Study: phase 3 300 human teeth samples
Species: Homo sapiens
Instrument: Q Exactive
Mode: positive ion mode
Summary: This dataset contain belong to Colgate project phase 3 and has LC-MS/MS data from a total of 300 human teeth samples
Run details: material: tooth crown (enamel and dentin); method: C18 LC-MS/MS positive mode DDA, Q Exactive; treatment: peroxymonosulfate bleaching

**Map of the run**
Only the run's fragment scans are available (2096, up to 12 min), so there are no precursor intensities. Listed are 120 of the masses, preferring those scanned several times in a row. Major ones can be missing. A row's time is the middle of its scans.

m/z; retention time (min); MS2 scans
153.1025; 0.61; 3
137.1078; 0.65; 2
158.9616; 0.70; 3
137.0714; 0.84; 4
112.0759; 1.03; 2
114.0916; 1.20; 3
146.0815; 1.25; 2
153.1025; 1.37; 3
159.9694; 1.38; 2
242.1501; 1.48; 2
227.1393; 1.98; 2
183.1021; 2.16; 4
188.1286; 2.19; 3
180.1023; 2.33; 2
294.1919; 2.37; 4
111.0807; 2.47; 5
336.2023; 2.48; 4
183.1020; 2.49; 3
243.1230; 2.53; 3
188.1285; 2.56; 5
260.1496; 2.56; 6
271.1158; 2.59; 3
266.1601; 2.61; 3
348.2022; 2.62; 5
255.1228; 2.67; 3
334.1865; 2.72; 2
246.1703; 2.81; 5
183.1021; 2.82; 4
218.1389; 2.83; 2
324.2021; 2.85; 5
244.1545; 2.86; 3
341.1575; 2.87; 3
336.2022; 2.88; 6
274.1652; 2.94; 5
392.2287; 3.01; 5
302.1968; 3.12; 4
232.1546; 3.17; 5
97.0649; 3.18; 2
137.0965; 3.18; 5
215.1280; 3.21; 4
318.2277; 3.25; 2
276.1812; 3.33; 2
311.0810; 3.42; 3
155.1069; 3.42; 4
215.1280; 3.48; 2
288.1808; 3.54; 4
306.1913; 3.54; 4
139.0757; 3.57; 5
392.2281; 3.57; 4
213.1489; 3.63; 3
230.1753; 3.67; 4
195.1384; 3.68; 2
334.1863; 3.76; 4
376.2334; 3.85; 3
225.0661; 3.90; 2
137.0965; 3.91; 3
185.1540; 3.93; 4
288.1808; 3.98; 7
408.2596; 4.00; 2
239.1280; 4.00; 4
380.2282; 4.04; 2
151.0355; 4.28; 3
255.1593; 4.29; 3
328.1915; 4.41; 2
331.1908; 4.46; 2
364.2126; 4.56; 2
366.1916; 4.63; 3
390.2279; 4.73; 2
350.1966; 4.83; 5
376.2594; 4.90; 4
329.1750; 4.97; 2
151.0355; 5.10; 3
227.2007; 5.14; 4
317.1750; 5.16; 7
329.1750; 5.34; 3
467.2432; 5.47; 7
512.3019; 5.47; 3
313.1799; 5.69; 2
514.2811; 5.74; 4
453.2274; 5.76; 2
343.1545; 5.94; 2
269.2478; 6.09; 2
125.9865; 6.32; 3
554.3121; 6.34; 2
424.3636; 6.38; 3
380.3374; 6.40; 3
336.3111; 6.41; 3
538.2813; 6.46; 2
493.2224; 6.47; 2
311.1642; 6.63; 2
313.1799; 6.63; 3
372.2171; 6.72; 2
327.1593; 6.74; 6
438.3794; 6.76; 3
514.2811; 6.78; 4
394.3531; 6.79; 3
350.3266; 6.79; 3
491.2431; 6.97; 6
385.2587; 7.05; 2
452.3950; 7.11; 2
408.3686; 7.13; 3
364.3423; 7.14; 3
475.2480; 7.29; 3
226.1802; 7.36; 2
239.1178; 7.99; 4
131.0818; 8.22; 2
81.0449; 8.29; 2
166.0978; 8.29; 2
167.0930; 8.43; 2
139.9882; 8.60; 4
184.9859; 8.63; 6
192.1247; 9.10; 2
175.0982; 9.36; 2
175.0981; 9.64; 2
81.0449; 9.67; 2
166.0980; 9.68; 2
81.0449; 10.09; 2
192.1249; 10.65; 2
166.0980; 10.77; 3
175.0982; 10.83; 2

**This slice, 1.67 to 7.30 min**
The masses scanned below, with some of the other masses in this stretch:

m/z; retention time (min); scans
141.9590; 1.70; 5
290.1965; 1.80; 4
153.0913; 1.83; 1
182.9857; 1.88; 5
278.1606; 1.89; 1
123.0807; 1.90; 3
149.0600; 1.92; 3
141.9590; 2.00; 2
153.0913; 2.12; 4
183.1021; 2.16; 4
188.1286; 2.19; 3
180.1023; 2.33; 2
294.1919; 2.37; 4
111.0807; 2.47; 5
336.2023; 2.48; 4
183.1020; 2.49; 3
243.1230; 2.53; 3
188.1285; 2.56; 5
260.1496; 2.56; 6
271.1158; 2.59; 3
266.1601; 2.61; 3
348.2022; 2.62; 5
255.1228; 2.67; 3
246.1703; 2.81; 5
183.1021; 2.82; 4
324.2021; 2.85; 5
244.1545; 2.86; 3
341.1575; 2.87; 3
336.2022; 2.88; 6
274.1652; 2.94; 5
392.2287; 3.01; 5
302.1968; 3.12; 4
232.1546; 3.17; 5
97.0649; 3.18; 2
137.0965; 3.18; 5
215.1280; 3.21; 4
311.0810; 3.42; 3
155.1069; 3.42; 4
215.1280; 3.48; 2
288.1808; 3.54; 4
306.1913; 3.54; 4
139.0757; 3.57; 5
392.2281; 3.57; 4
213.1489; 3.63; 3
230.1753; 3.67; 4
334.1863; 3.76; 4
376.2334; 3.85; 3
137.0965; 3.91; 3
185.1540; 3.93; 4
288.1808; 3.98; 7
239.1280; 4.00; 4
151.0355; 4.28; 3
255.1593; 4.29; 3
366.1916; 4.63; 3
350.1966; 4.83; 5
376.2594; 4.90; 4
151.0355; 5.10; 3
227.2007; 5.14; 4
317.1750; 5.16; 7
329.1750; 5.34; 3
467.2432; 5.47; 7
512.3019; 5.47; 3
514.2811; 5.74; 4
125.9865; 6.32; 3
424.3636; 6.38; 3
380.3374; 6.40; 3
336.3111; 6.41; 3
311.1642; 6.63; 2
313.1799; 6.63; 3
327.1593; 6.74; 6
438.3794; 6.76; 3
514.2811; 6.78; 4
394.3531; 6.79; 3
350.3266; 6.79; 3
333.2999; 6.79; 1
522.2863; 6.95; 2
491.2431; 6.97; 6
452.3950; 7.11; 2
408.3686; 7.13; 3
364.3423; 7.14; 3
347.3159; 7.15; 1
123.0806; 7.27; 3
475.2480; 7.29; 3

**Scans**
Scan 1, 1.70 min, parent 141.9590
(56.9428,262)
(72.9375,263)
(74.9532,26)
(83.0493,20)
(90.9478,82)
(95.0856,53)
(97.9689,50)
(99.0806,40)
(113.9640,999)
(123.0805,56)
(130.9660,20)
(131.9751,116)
Reads as inorganic or metal-containing ion.

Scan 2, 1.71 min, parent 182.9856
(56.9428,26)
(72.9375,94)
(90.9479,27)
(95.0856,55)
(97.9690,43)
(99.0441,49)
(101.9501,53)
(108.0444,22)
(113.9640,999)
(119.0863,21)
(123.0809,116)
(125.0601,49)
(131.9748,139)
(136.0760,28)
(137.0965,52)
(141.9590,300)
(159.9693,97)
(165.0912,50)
Reads as inorganic or metal-containing ion.

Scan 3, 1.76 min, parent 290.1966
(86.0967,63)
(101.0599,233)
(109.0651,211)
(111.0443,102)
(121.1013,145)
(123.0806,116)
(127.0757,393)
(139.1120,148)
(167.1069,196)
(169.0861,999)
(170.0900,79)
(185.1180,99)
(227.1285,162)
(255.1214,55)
Ion formula probably C14H28NO5+.
Peaks:
  101.0599: C5H9O2+ (loss of C9H19NO3)
  109.0651: C7H9O+
  111.0443: C6H7O2+
  121.1013: C9H13+
  127.0757: C7H11O2+ (loss of C7H17NO3)
  139.1120: C9H15O+ (loss of C5H13NO4)
  185.1180: C10H17O3+ (loss of C4H11NO2)
  227.1285: C12H19O4+

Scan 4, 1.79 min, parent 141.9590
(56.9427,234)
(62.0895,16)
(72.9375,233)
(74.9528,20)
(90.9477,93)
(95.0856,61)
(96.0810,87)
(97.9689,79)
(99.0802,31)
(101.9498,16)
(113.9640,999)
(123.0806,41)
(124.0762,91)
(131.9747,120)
Probably not a sample metabolite as such: iron adduct ion, FeC3H4NO2+.

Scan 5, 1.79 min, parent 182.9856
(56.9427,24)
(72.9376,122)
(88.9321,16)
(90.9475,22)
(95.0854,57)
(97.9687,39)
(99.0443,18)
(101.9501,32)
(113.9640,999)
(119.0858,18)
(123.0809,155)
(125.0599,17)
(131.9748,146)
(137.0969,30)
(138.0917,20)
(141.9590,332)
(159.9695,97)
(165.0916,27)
Reads as inorganic or metal-containing ion.

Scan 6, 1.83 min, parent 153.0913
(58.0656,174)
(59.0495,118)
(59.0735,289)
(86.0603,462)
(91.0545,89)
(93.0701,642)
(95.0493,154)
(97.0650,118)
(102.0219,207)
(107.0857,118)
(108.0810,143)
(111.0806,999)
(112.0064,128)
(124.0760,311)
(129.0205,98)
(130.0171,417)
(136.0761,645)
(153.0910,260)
Likely formula C9H12O2 ([M+H]+, ion C9H13O2+).

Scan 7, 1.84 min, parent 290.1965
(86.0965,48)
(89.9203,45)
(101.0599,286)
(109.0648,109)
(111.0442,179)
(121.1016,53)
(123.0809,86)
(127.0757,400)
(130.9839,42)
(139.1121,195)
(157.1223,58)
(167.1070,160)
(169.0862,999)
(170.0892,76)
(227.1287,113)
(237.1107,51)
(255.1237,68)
Ion formula probably C14H28NO5+.
Peaks:
  101.0599: C5H9O2+ (loss of C9H19NO3)
  109.0648: C7H9O+
  111.0442: C6H7O2+
  121.1016: C9H13+
  127.0757: C7H11O2+ (loss of C7H17NO3)
  139.1121: C9H15O+ (loss of C5H13NO4)
  157.1223: C9H17O2+ (loss of C5H11NO3)
  227.1287: C12H19O4+

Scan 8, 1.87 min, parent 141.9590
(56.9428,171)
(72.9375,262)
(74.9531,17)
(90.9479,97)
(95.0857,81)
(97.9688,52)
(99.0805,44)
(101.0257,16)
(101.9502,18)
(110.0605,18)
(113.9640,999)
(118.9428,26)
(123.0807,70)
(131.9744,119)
Probably not a sample metabolite as such: iron adduct ion, FeC3H4NO2+.

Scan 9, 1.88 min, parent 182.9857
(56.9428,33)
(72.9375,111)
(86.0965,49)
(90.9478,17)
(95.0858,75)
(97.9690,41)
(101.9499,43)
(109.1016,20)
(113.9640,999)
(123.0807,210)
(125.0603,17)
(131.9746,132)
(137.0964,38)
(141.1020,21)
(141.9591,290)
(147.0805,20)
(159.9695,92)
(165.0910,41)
Reads as inorganic or metal-containing ion.

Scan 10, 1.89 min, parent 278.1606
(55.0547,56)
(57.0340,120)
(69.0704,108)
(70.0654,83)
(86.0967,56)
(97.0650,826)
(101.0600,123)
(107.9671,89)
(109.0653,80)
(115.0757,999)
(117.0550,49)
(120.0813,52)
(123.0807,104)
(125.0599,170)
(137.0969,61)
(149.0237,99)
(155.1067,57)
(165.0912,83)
Likely formula C12H20O6 ([M+NH4]+, ion C12H24NO6+).
Peaks:
  55.0547: C4H7+
  57.0340: C3H5O+
  69.0704: C5H9+
  97.0650: C6H9O+ (loss of C6H15NO5)
  101.0600: C5H9O2+ (loss of C7H15NO4)
  109.0653: C7H9O+
  115.0757: C6H11O2+ (loss of C6H13NO4)
  117.0550: C5H9O3+ (loss of C7H15NO3)
  125.0599: C7H9O2+
  137.0969: C9H13O+
  149.0237: C8H5O3+
  155.1067: C9H15O2+ (loss of C3H9NO4)
  165.0912: C10H13O2+

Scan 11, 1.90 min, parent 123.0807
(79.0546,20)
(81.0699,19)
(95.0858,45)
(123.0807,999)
Likely formula C8H10O ([M+H]+, ion C8H11O+).
Peaks:
  79.0546: C6H7+ (loss of C2H4O)
  81.0699: C6H9+ (loss of C2H2O)
  95.0858: C7H11+ (loss of CO)
Structure candidates for C8H10O [M+H]+, most likely first:
  1-Phenylethanol, CC(O)c1ccccc1 0.06
  2,6-Xylenol, Cc1cccc(C)c1O 0.03
  2-Phenylethanol, OCCc1ccccc1 0.03
  none of these 0.88

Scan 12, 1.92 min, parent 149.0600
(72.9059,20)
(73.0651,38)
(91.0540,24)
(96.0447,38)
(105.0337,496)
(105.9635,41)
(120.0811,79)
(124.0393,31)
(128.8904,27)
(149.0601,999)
Candidate ion formulas, none certain: C9H9O2+ 0.88. Under C9H9O2+: assigned ions: 105.0337 C7H5O+, 91.0540 C7H7+.

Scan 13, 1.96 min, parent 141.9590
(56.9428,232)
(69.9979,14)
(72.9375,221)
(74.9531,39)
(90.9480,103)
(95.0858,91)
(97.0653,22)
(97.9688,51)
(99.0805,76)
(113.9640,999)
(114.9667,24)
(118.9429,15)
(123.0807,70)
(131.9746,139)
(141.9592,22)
Probably not a sample metabolite as such: iron adduct ion, FeC3H4NO2+.

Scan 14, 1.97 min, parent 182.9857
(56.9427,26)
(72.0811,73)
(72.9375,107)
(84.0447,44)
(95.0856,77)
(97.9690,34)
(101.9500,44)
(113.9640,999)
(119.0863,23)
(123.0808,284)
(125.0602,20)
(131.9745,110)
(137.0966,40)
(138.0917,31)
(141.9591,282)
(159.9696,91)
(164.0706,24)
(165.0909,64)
Reads as inorganic or metal-containing ion.

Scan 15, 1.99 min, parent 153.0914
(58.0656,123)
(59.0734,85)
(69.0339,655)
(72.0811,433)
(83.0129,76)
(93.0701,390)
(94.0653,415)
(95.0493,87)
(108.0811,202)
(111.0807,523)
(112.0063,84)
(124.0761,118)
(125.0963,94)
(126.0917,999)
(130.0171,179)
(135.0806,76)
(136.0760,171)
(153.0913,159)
The ion is C9H13O2+.

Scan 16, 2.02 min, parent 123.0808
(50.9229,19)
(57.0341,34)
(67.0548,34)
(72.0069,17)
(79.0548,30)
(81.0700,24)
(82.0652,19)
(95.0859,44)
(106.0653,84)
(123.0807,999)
The ion is C8H11O+. This scan alone may not settle the call.
Peaks:
  57.0341: C3H5O+ (loss of C5H6)
  67.0548: C5H7+ (loss of C3H4O)
  79.0548: C6H7+ (loss of C2H4O)
  81.0700: C6H9+ (loss of C2H2O)
  95.0859: C7H11+ (loss of CO)
Structure candidates for C8H10O [M+H]+, most likely first:
  1-cyclopenta-2,4-dien-1-ylpropan-1-one, CCC(=O)C1C=CC=C1 0.09
  bicyclo[2.2.1]hept-5-ene-2-carbaldehyde, O=CC1CC2C=CC1C2 0.07
  none of these 0.84

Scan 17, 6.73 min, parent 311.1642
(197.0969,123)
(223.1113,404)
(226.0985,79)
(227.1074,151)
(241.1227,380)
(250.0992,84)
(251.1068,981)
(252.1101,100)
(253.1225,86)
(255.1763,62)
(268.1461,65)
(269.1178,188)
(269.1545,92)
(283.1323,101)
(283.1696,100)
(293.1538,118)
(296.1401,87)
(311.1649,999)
Likely formula C20H22O3 ([M+H]+, ion C20H23O3+).
Peaks:
  197.0969: C14H13O+ (loss of C6H10O2)
  223.1113: C16H15O+ (loss of C4H8O2)
  227.1074: C15H15O2+ (loss of C5H8O)
  241.1227: C16H17O2+ (loss of C4H6O)
  251.1068: C17H15O2+ (loss of C3H8O)
  253.1225: C17H17O2+ (loss of C3H6O)
  269.1178: C17H17O3+ (loss of C3H6)
  269.1545: C18H21O2+ (loss of C2H2O)
  283.1696: C19H23O2+ (loss of CO)
  293.1538: C20H21O2+ (loss of H2O)
  311.1649: C20H23O3+ (precursor)
Structure candidates for C20H22O3 [M+H]+, most likely first:
  3,6-dihydroxy-1,1,10-trimethyl-7-propan-2-ylanthracen-2-one, Cc1c2c(cc3cc(C(C)C)c(O)cc13)C(C)(C)C(=O)C(O)=C2 0.12
  CC(C)C1=CC2=CC=C3C(C)(C)C(=O)C=CC3(C)C2=C(O)C1=O (in silico) 0.03
  none of these 0.85

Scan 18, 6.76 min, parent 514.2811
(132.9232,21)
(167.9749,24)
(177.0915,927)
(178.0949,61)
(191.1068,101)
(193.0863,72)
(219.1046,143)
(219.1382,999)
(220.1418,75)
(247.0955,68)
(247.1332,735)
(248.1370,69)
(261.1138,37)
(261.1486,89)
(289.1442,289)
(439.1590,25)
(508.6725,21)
Ion formula probably C29H40NO7+.
Peaks:
  177.0915: C11H13O2+
  191.1068: C12H15O2+
  193.0863: C11H13O3+
  219.1046: C16H13N+•
  219.1382: C14H19O2+
  247.1332: C15H19O3+
  261.1486: C16H21O3+
  289.1442: C17H21O4+
Structure candidates for C29H36O7 [M+NH4]+, most likely first:
  CCCc1c(OCCCOc2ccc(C(C)=O)c(O)c2CC2CC2)ccc2c1OC(C(=O)OC)CC2 0.04
  C=CCc1c(OCCCOc2ccc3c(c2CCC)OC(C(=O)OC)CC3)ccc(C(C)=O)c1OC 0.04
  CCCc1c(OCCCOc2ccc(C(C)=O)c(OC)c2CC2CC2)ccc2c1OC(C(=O)O)CC2 0.03
  none of these 0.89

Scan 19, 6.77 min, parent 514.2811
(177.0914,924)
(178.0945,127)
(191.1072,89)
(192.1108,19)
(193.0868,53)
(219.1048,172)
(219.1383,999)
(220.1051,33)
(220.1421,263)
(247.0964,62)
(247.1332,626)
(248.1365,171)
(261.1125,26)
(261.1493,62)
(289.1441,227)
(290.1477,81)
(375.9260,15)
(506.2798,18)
Likely C=C(C)C(=O)OCCOCCOc1ccc(C(C)(C)c2ccc(OCCOC(=O)C(=C)C)cc2)cc1 or a close isomer (C29H36O7, [M+NH4]+). This scan alone may not settle the call.
Peaks:
  177.0914: C11H13O2+
  191.1072: C12H15O2+
  193.0868: C11H13O3+
  219.1048: C16H13N+•
  219.1383: C14H19O2+
  247.0964: C14H15O4+
  247.1332: C15H19O3+
  261.1493: C16H21O3+
  289.1441: C17H21O4+
Structure candidates for C29H36O7 [M+NH4]+, most likely first:
  C=C(C)C(=O)OCCOCCOc1ccc(C(C)(C)c2ccc(OCCOC(=O)C(=C)C)cc2)cc1 0.36
  none of these 0.64

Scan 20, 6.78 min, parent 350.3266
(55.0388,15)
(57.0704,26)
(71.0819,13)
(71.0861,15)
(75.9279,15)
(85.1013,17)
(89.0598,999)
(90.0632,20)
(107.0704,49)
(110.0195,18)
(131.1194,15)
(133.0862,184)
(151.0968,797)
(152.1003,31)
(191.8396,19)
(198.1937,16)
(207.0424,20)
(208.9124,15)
[M+NH4]+ of C19H40O4; a weak lead is 2-[2-(2-tridecoxyethoxy)ethoxy]ethanol, CCCCCCCCCCCCCOCCOCCOCCO or something close to it. Class: Organooxygen compounds.
Peaks:
  107.0704: C4H11O3+
  151.0968: C6H15O4+ (loss of C13H29N)

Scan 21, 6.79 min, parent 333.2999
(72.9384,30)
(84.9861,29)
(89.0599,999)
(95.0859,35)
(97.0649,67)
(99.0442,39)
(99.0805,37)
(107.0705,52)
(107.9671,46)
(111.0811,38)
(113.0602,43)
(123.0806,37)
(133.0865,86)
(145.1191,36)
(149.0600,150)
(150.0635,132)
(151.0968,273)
Elutes with scan 20, and the two masses fit one molecule, C19H40O4, as [M+NH4]+ there and [M+H]+ here. [M+H]+ of C19H40O4; a weak lead is 2-[2-(2-tridecoxyethoxy)ethoxy]ethanol, CCCCCCCCCCCCCOCCOCCOCCO or something close to it. Class: Organooxygen compounds.
Peaks:
  97.0649: C6H9O+
  107.0705: C4H11O3+
  113.0602: C6H9O2+
  151.0968: C6H15O4+ (loss of C13H26)

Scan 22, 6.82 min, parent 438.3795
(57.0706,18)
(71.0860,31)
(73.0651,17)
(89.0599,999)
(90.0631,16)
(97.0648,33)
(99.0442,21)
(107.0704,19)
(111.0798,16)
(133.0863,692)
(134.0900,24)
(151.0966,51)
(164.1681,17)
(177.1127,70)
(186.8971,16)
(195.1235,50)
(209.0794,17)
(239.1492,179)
Likely formula C23H48O6 ([M+NH4]+, ion C23H52NO6+).
Peaks:
  151.0966: C6H15O4+
  195.1235: C8H19O5+
  239.1492: C10H23O6+ (loss of C13H29N)
Structure candidates for C23H48O6 [M+NH4]+, most likely first:
  2-[2-[2-[2-(2-tridecoxyethoxy)ethoxy]ethoxy]ethoxy]ethanol, CCCCCCCCCCCCCOCCOCCOCCOCCOCCO 0.13
  CCCCCCCCCCCC(C)OCCOCCOCCOCCOCCO (in silico) 0.08
  CCCCCCCC(CCCCC)OCCOCCOCCOCCOCCO 0.03
  none of these 0.76

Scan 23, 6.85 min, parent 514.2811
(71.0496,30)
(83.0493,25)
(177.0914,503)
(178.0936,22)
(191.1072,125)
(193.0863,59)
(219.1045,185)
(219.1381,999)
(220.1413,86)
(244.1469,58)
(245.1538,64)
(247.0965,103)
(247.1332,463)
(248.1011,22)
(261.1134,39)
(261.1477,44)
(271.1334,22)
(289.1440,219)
Ion formula probably C29H40NO7+.
Peaks:
  177.0914: C11H13O2+
  191.1072: C12H15O2+
  193.0863: C11H13O3+
  219.1045: C16H13N+•
  219.1381: C14H19O2+
  245.1538: C16H21O2+
  247.0965: C14H15O4+
  247.1332: C15H19O3+
  289.1440: C17H21O4+
Structure candidates for C29H36O7 [M+NH4]+, most likely first:
  CCCc1c(OCCCOc2ccc(C(C)=O)c(O)c2CC2CC2)ccc2c1OC(C(=O)OC)CC2 0.04
  C=CCc1c(OCCCOc2ccc3c(c2CCC)OC(C(=O)OC)CC3)ccc(C(C)=O)c1OC 0.04
  CCCc1c(OCCCOc2ccc(C(C)=O)c(OC)c2CC2CC2)ccc2c1OC(C(=O)O)CC2 0.03
  none of these 0.89

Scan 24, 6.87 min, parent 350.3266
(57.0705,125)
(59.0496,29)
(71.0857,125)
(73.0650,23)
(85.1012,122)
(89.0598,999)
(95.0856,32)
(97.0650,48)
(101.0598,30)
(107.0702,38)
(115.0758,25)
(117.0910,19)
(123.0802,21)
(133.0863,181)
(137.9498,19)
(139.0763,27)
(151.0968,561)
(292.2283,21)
[M+NH4]+ of C19H40O4; a weak lead is 2-[2-(2-tridecoxyethoxy)ethoxy]ethanol, CCCCCCCCCCCCCOCCOCCOCCO or something close to it. Class: Organooxygen compounds.
Peaks:
  57.0705: C4H9+
  71.0857: C5H11+
  85.1012: C6H13+
  97.0650: C6H9O+
  151.0968: C6H15O4+ (loss of C13H29N)

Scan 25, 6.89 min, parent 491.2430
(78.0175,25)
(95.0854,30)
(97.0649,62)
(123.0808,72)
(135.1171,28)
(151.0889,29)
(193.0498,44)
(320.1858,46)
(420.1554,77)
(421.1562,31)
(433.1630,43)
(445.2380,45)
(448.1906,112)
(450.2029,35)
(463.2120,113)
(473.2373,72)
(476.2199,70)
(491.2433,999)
Mass differences fit C2H4 to 463.2120, CH2O2 to 445.2380. Low-mass fragments fit 135.1171 C10H15+, 97.0649 C6H9O+, 95.0854 C7H11+.

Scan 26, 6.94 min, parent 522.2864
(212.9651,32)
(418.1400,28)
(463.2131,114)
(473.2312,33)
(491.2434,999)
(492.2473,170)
Mass differences fit C3H9N to 463.2131. Candidate ion formulas, none certain: C31H40NO6+ 0.12.

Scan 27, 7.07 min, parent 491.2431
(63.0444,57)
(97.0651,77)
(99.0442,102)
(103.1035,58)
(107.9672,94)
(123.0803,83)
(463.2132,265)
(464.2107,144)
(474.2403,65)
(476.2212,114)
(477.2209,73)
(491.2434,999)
Mass differences fit C2H4 to 463.2132. Low-mass fragments fit 99.0442 C5H7O2+, 97.0651 C6H9O+, 63.0444 C2H7O2+.

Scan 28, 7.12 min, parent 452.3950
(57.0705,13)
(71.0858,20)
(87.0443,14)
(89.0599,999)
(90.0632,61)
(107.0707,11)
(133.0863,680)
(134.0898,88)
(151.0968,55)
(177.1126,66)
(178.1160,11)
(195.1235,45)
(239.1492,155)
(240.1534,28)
Likely CCCCCCCCCCCCCCOCCOCCOCCOCCOCCO or a close isomer (C24H50O6, [M+NH4]+). Class: Organooxygen compounds.
Peaks:
  151.0968: C6H15O4+
  195.1235: C8H19O5+
  239.1492: C10H23O6+

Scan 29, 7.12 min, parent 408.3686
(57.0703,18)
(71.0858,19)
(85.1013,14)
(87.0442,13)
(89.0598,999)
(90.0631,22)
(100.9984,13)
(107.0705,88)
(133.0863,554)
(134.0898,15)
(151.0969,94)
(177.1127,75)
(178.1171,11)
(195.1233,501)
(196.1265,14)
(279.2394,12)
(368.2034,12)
[M+NH4]+ of C22H46O5; a weak lead is 2-[2-[2-(2-tetradecoxyethoxy)ethoxy]ethoxy]ethanol, CCCCCCCCCCCCCCOCCOCCOCCOCCO or something close to it. Class: Organooxygen compounds.
Peaks:
  107.0705: C4H11O3+
  151.0969: C6H15O4+
  195.1233: C8H19O5+

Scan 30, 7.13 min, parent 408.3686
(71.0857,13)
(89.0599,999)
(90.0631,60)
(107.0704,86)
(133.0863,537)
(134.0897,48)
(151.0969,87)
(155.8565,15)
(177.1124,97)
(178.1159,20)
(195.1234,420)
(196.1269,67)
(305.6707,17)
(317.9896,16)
[M+NH4]+ of C22H46O5; a weak lead is 2-[2-[2-(2-tetradecoxyethoxy)ethoxy]ethoxy]ethanol, CCCCCCCCCCCCCCOCCOCCOCCOCCO or something close to it. Class: Organooxygen compounds.
Peaks:
  107.0704: C4H11O3+
  151.0969: C6H15O4+
  195.1234: C8H19O5+

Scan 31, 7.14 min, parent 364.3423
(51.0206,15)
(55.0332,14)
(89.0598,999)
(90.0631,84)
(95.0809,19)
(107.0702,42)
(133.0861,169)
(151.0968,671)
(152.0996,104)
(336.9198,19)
[M+NH4]+ of C20H42O4; a weak lead is 2-[2-(2-tetradecoxyethoxy)ethoxy]ethanol, CCCCCCCCCCCCCCOCCOCCOCCO or something close to it. Class: Organooxygen compounds.
Peaks:
  107.0702: C4H11O3+
  151.0968: C6H15O4+

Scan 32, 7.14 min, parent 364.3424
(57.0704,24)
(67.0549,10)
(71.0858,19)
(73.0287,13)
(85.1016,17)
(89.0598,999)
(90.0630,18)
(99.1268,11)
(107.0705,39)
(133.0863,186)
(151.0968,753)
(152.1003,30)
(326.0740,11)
[M+NH4]+ of C20H42O4; a weak lead is 2-[2-(2-tetradecoxyethoxy)ethoxy]ethanol, CCCCCCCCCCCCCCOCCOCCOCCO or something close to it. Class: Organooxygen compounds.
Peaks:
  151.0968: C6H15O4+

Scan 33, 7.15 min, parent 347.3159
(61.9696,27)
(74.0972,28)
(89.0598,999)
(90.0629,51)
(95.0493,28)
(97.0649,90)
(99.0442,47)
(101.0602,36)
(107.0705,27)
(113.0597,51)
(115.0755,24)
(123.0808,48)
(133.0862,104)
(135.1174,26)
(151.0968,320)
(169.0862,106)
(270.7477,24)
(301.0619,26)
Comes out with scan 31, and together they fit one molecule, C20H42O4, as [M+NH4]+ there and [M+H]+ here. [M+H]+ of C20H42O4; a weak lead is 2-[2-(2-tetradecoxyethoxy)ethoxy]ethanol, CCCCCCCCCCCCCCOCCOCCOCCO or something close to it. Class: Organooxygen compounds.
Peaks:
  97.0649: C6H9O+
  99.0442: C5H7O2+
  113.0597: C6H9O2+
  151.0968: C6H15O4+ (loss of C14H28)

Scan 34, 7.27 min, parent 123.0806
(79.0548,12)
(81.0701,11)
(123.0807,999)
Likely formula C8H10O ([M+H]+, ion C8H11O+). This scan alone may not settle the call.
Peaks:
  79.0548: C6H7+ (loss of C2H4O)
  81.0701: C6H9+ (loss of C2H2O)
Structure candidates for C8H10O [M+H]+, most likely first:
  4-methylbicyclo[2.2.1]hept-5-en-2-one, CC12C=CC(C1)C(=O)C2 0.08
  octa-1,3,6-trien-1-one, CC=CCC=CC=C=O 0.04
  2,2-bis(ethenyl)cyclobutan-1-one, C=CC1(C=C)CCC1=O 0.03
  none of these 0.85

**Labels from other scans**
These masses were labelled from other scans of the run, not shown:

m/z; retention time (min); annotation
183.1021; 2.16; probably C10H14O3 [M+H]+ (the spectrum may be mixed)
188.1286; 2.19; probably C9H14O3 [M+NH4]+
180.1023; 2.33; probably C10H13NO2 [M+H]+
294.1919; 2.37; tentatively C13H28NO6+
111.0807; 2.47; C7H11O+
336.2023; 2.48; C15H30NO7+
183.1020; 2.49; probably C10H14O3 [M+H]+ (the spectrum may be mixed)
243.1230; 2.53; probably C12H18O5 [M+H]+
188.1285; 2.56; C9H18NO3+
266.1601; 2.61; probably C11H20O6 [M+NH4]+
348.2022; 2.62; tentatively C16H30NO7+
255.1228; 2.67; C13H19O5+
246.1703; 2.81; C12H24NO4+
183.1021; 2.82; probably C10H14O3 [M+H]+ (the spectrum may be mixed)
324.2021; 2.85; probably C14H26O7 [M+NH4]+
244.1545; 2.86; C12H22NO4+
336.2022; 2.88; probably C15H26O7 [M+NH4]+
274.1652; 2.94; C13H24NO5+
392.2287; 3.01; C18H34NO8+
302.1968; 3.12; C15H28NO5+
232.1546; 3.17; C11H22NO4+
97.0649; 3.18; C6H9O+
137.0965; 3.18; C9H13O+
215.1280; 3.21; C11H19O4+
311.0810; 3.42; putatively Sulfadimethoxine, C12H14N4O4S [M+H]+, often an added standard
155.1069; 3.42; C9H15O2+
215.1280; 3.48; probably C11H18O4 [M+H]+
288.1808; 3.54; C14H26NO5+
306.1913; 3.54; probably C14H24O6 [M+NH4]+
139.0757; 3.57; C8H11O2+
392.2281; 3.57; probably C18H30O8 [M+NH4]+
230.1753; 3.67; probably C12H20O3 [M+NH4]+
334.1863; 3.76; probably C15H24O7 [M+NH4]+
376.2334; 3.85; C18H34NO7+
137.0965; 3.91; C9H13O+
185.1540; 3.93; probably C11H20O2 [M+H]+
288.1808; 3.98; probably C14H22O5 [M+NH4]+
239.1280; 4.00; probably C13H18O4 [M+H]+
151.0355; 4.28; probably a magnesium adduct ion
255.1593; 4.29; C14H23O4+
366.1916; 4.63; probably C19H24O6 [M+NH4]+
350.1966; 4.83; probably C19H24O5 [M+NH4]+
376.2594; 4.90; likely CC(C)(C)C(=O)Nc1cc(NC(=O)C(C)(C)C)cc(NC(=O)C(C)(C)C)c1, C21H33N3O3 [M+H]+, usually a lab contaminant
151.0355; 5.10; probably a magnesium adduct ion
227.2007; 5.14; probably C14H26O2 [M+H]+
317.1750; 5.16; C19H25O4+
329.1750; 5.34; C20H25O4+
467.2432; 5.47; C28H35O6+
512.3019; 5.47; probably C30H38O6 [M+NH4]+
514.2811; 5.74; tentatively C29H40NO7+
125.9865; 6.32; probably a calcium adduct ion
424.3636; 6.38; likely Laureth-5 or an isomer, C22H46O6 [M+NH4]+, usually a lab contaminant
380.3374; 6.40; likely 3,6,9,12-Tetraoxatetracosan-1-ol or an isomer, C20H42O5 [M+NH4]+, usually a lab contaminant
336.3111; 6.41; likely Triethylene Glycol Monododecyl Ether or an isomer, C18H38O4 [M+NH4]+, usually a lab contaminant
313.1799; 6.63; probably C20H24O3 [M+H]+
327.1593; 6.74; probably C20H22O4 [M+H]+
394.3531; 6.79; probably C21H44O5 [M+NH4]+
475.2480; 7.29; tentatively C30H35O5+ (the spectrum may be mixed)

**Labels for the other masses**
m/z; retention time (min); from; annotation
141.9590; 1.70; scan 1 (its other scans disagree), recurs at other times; probably an inorganic or metal-containing ion (perhaps background, or a peak's tail)
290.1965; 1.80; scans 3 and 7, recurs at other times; tentatively C14H28NO5+ (perhaps background, or a peak's tail)
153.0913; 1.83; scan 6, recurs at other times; probably C9H12O2 [M+H]+ (perhaps background, or a peak's tail)
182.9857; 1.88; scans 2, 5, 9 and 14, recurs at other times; probably an inorganic or metal-containing ion (perhaps background, or a peak's tail)
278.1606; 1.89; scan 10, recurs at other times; probably C12H20O6 [M+NH4]+ (perhaps background, or a peak's tail)
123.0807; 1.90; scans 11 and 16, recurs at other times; probably C8H10O [M+H]+ (perhaps background, or a peak's tail)
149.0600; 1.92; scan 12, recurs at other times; unassigned (perhaps background, or a peak's tail)
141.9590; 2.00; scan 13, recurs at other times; probably an iron adduct ion (perhaps background, or a peak's tail)
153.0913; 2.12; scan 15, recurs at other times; probably C9H13O2+ (perhaps background, or a peak's tail)
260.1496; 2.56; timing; probably [M+NH4]+ of the molecule that gives 243.1230 (C12H18O5)
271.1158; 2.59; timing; probably [M+Na]+ of the molecule that gives 266.1601 (C11H20O6)
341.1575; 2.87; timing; probably [M+Na]+ of the molecule that gives 336.2022 (C15H26O7)
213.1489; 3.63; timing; probably [M+H]+ of the molecule that gives 230.1753 (C12H20O3)
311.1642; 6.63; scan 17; probably C20H22O3 [M+H]+
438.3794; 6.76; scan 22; probably C23H48O6 [M+NH4]+
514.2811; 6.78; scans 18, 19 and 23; likely C=C(C)C(=O)OCCOCCOc1ccc(C(C)(C)c2ccc(OCCOC(=O)C(=C)C)cc2)cc1 or an isomer, C29H36O7 [M+NH4]+, usually a lab contaminant
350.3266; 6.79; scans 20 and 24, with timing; probably [M+NH4]+ of the molecule that gives 333.2999 (tentatively 2-[2-(2-tridecoxyethoxy)ethoxy]ethanol or an isomer), usually a lab contaminant
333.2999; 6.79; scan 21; tentatively 2-[2-(2-tridecoxyethoxy)ethoxy]ethanol or an isomer, C19H40O4 [M+H]+, usually a lab contaminant
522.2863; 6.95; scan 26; unassigned
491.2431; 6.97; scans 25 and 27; unassigned
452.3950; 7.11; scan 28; likely CCCCCCCCCCCCCCOCCOCCOCCOCCOCCO or an isomer, C24H50O6 [M+NH4]+, usually a lab contaminant
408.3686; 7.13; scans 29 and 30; tentatively 2-[2-[2-(2-tetradecoxyethoxy)ethoxy]ethoxy]ethanol or an isomer, C22H46O5 [M+NH4]+, usually a lab contaminant
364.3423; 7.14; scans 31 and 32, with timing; probably [M+NH4]+ of the molecule that gives 347.3159 (tentatively 2-[2-(2-tetradecoxyethoxy)ethoxy]ethanol or an isomer), usually a lab contaminant
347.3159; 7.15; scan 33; tentatively 2-[2-(2-tetradecoxyethoxy)ethoxy]ethanol or an isomer, C20H42O4 [M+H]+, usually a lab contaminant
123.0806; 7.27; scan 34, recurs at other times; probably C8H10O [M+H]+ (perhaps background, or a peak's tail)

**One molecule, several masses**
- At 2.53 min, 2 masses probably come from one molecule, C12H18O5: 243.1230 [M+H]+ and 260.1496 [M+NH4]+.
- At 2.61 min, 2 masses probably come from one molecule, C11H20O6: 266.1601 [M+NH4]+ and 271.1158 [M+Na]+.
- At 2.88 min, 2 masses probably come from one molecule, C15H26O7: 336.2022 [M+NH4]+ and 341.1575 [M+Na]+.
- At 3.67 min, 2 masses probably come from one molecule, C12H20O3: 230.1753 [M+NH4]+ and 213.1489 [M+H]+.
- At 6.79 min, 2 masses probably come from one molecule, tentatively 2-[2-(2-tridecoxyethoxy)ethoxy]ethanol or an isomer (C19H40O4), usually a lab contaminant: 333.2999 [M+H]+ and 350.3266 [M+NH4]+.
- At 7.15 min, 2 masses probably come from one molecule, tentatively 2-[2-(2-tetradecoxyethoxy)ethoxy]ethanol or an isomer (C20H42O4), usually a lab contaminant: 347.3159 [M+H]+ and 364.3423 [M+NH4]+.